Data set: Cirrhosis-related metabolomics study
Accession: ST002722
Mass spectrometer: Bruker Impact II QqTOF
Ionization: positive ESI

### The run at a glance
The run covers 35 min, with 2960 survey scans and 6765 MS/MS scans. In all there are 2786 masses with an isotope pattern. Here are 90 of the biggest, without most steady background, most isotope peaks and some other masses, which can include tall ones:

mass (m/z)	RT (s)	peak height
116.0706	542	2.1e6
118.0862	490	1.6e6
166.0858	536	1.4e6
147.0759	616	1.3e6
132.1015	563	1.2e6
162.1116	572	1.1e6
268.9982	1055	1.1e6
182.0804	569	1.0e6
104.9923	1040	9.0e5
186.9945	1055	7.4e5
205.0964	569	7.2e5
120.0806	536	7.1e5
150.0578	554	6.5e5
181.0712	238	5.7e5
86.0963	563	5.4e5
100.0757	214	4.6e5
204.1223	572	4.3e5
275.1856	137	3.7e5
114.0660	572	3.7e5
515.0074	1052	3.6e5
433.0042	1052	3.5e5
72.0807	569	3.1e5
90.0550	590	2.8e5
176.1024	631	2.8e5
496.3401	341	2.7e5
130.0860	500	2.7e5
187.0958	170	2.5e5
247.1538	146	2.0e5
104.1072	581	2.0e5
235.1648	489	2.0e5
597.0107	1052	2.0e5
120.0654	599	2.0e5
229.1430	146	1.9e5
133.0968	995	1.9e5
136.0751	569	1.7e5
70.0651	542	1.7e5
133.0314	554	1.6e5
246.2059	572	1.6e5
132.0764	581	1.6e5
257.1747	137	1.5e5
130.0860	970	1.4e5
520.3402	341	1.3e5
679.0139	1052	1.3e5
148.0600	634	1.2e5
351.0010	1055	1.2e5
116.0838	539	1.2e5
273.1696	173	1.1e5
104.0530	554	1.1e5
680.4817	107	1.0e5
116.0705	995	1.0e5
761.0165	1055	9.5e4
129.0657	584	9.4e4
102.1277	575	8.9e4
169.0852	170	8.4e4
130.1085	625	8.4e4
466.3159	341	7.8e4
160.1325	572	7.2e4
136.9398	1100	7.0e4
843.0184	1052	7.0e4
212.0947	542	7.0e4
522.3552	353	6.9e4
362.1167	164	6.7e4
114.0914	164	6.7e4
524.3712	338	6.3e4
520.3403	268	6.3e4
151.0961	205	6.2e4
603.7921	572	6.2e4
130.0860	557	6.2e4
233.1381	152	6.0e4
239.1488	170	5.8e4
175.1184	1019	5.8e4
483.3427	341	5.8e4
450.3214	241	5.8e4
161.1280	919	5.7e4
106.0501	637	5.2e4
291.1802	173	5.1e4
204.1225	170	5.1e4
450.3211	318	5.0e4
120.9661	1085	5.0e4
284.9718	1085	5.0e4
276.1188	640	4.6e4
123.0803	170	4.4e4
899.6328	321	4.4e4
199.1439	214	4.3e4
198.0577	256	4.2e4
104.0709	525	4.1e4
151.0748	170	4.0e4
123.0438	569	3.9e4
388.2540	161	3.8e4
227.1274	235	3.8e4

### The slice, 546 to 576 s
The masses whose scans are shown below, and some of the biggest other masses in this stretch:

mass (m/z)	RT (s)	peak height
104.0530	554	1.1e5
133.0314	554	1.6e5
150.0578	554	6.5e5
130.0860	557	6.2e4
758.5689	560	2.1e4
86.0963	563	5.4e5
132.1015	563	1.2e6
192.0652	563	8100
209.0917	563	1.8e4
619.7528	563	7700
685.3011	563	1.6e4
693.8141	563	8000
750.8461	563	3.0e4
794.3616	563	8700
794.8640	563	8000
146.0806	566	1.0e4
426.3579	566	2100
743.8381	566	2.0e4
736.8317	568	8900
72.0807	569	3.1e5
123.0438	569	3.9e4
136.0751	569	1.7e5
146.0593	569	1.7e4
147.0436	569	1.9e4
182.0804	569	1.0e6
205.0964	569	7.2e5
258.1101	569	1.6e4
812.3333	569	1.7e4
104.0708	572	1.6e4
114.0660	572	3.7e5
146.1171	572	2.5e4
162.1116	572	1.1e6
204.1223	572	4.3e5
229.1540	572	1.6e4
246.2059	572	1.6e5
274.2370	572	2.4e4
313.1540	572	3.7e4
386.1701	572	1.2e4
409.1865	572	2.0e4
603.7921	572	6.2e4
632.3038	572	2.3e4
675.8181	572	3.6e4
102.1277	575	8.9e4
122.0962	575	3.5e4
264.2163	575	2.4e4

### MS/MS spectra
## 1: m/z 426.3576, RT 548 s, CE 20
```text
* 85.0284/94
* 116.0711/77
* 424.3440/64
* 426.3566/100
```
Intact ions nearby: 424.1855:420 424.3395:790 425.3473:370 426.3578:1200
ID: Assigned ions: 116.0711 C5H10NO2+, 85.0284 C4H5O2+. Ion formula probably C25H48NO4+. Class: Fatty Acyls.

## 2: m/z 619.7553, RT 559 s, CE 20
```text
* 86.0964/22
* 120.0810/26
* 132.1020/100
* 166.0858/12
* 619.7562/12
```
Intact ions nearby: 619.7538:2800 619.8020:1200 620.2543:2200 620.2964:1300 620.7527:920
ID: Likely multiply charged ion. Another ion of the same compound would help confirm this. The spectrum may be mixed.

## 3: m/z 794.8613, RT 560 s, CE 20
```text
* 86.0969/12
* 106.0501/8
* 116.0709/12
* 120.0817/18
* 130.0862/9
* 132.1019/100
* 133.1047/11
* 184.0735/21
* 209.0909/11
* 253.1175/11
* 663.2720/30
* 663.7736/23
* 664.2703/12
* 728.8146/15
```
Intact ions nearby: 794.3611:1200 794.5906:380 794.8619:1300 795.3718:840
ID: Fragments with one fitting formula: 116.0709 C5H10NO2+, 86.0969 C5H12N+. The spectrum may be mixed.

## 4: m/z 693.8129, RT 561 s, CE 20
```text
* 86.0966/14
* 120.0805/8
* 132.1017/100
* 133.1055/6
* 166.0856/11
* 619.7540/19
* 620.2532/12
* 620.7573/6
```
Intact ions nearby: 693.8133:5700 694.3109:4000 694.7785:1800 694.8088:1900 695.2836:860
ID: Likely multiply charged ion. Another ion of the same compound would help confirm this.

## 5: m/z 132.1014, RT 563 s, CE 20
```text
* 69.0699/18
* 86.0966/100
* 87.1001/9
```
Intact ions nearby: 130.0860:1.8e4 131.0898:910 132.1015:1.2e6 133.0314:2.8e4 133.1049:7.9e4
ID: Mass differences fit CH2O2 to 86.0966. Fragments: 86.0966 C5H12N+, 69.0699 C5H9+. [M+H]+ of C6H13NO2; probably Isoleucine, CCC(C)C(N)C(=O)O or a near isomer. Class: Carboxylic acids and derivatives.

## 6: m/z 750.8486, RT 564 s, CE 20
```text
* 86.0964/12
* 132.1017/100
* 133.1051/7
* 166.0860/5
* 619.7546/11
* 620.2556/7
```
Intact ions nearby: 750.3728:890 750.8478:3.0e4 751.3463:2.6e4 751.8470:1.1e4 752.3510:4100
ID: Likely multiply charged ion. Another ion of the same compound would help confirm this.

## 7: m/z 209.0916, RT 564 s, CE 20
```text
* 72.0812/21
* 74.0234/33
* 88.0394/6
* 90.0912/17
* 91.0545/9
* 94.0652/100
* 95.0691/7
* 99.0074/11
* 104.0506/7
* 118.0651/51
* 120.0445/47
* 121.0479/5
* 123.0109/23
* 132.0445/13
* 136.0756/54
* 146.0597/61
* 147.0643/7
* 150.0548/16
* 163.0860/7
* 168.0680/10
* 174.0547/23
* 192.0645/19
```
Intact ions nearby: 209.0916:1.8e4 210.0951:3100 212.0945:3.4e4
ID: Fragment formulas: 146.0597 C9H8NO+, 136.0756 C8H10NO+, 118.0651 C8H8N+, 94.0652 C6H8N+. [M+H]+ of Kynurenine (C10H12N2O3); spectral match. Nc1ccccc1C(=O)CC(N)C(=O)O Regioisomers cannot be ruled out by MS2.

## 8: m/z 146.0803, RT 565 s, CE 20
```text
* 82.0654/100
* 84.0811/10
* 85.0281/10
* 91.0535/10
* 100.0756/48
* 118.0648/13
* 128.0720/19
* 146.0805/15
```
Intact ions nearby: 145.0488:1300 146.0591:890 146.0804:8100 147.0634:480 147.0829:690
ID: Likely formula C6H11NO3 ([M+H]+, ion C6H12NO3+).

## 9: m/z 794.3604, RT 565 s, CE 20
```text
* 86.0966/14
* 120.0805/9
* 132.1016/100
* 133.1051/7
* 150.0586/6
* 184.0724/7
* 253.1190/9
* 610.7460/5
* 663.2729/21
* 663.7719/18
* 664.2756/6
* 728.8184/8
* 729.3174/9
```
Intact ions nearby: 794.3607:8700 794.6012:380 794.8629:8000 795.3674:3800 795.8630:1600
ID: Likely multiply charged ion. Another ion of the same compound would help confirm this.

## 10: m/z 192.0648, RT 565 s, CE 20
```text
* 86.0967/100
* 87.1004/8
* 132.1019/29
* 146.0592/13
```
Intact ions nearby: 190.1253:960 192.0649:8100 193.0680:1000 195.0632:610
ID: Appears at about the same time as scan 7, and the two masses fit one molecule, C10H12N2O3, as [M+H]+ there and [M+H-NH3]+ here. The ion is then C10H10NO3+.

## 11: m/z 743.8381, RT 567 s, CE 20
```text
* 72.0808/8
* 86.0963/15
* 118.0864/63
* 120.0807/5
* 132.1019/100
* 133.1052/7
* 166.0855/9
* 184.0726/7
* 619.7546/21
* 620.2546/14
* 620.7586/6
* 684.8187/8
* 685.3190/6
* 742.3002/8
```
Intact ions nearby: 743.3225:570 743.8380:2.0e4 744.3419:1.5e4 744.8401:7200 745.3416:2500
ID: Fragments with one fitting formula: 118.0864 C5H12NO2+, 86.0963 C5H12N+, 72.0808 C4H10N+.

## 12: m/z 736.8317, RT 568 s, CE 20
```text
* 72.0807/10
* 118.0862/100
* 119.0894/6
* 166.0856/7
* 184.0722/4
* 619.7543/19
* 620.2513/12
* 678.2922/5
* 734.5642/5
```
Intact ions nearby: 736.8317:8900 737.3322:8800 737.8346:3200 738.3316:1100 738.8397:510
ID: Fragments with one fitting formula: 118.0862 C5H12NO2+, 72.0807 C4H10N+.

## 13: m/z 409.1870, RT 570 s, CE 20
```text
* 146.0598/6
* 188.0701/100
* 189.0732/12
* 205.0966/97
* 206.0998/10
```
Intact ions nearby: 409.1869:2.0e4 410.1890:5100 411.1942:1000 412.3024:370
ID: Fragment formulas: 205.0966 C11H13N2O2+, 188.0701 C11H10NO2+. Composition C22H25N4O4+; not identified further. Class: Indoles and derivatives.

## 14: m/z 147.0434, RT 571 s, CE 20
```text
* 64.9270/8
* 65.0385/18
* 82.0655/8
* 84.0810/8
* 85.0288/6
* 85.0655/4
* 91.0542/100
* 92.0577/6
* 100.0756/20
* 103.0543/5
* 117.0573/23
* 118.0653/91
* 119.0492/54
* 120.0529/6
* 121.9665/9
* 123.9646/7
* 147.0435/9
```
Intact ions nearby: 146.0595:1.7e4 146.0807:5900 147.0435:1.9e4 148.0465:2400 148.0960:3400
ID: Composition C9H7O2+; not identified further. May be an in-source fragment.

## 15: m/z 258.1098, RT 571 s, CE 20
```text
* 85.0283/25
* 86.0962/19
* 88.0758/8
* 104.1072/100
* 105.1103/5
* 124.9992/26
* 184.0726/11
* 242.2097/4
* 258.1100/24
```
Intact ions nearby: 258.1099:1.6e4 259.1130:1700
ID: Assigned product ions: 124.9992 C2H6O4P+, 104.1072 C5H14NO+. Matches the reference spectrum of Glycero-3-phosphocholine. Formula C8H20NO6P, ion [M+H]+, structure C(O)C(O)COP(=O)([O-])OCC[N+](C)(C)C. Compound class: Lipids and lipid-like molecules > Glycerophospholipids.

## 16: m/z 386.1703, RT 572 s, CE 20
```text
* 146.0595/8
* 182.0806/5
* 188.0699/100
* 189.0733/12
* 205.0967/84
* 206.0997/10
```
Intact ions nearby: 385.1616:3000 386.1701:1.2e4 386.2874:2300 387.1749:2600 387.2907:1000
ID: Fragments: 205.0967 C11H13N2O2+, 188.0699 C11H10NO2+, 182.0806 C9H12NO3+, 146.0595 C9H8NO+. Likely O=C(O)C(Cc1ccc(O)cc1)NC(Cc1c[nH]c2ccccc12)C(=O)O (C20H20N2O5, [M+NH4]+).
Chance of each structure for C20H20N2O5 [M+NH4]+:
- O=C(O)C(Cc1ccc(O)cc1)NC(Cc1c[nH]c2ccccc12)C(=O)O (76%)
- something else (24%)

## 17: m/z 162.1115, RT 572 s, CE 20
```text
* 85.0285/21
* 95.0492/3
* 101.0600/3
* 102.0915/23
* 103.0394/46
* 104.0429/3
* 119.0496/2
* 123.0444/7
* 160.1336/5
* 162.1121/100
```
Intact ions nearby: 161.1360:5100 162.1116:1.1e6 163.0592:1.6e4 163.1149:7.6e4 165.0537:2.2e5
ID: Composition C7H16NO3+; not identified further.

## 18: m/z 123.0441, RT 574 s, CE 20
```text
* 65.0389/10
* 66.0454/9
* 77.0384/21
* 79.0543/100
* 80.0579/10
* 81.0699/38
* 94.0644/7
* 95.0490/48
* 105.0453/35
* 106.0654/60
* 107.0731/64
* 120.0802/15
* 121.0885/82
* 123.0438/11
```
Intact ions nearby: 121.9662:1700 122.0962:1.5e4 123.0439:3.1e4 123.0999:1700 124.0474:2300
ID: Mass differences fit CO to 95.0490, CO2 to 79.0543, CH2O2 to 77.0384.

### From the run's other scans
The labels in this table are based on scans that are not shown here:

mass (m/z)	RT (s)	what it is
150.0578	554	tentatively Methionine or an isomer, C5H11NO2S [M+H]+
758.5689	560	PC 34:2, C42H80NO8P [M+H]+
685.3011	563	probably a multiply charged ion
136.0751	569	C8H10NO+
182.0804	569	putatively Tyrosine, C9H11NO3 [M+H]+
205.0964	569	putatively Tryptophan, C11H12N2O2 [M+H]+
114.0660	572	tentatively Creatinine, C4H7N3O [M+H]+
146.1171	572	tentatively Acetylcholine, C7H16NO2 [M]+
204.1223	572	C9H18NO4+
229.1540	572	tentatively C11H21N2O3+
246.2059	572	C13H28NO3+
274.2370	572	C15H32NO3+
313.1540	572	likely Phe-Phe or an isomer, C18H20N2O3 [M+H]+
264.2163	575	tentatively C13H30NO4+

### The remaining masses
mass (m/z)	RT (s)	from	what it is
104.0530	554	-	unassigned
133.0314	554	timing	probably [M+H-NH3]+ of the molecule that gives 150.0578 (tentatively Methionine or an isomer)
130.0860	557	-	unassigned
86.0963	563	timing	probably an in-source fragment of the molecule that gives 132.1015 (likely Isoleucine or an isomer)
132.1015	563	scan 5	likely Isoleucine or an isomer, C6H13NO2 [M+H]+
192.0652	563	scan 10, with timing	probably [M+H-NH3]+ of the molecule that gives 209.0917 (putatively Kynurenine)
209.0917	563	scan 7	putatively Kynurenine, C10H12N2O3 [M+H]+
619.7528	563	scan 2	probably a multiply charged ion
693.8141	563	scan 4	probably a multiply charged ion
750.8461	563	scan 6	probably a multiply charged ion
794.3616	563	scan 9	probably a multiply charged ion
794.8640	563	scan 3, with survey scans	probably an isotope peak of 794.3616
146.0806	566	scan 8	probably C6H11NO3 [M+H]+
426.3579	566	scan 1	tentatively C25H48NO4+
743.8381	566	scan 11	unassigned
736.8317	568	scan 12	unassigned
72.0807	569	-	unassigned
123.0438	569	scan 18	unassigned
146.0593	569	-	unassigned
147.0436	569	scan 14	C9H7O2+
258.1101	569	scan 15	putatively Glycero-3-phosphocholine, C8H20NO6P [M+H]+
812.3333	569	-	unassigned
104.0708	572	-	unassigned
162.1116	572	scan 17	C7H16NO3+
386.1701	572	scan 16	likely O=C(O)C(Cc1ccc(O)cc1)NC(Cc1c[nH]c2ccccc12)C(=O)O, C20H20N2O5 [M+NH4]+
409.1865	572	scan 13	C22H25N4O4+
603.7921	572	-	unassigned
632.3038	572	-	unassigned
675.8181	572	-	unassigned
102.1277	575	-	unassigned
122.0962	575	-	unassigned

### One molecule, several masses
- At 554 s, 2 masses probably come from one molecule, tentatively Methionine or an isomer (C5H11NO2S): 150.0578 [M+H]+ and 133.0314 [M+H-NH3]+.
- At 563 s, 2 masses probably come from one molecule, likely Isoleucine or an isomer (C6H13NO2): 132.1015 [M+H]+ and 86.0963 fragment.
- At 563 s, 2 masses probably come from one molecule, putatively Kynurenine (C10H12N2O3): 209.0917 [M+H]+ and 192.0652 [M+H-NH3]+.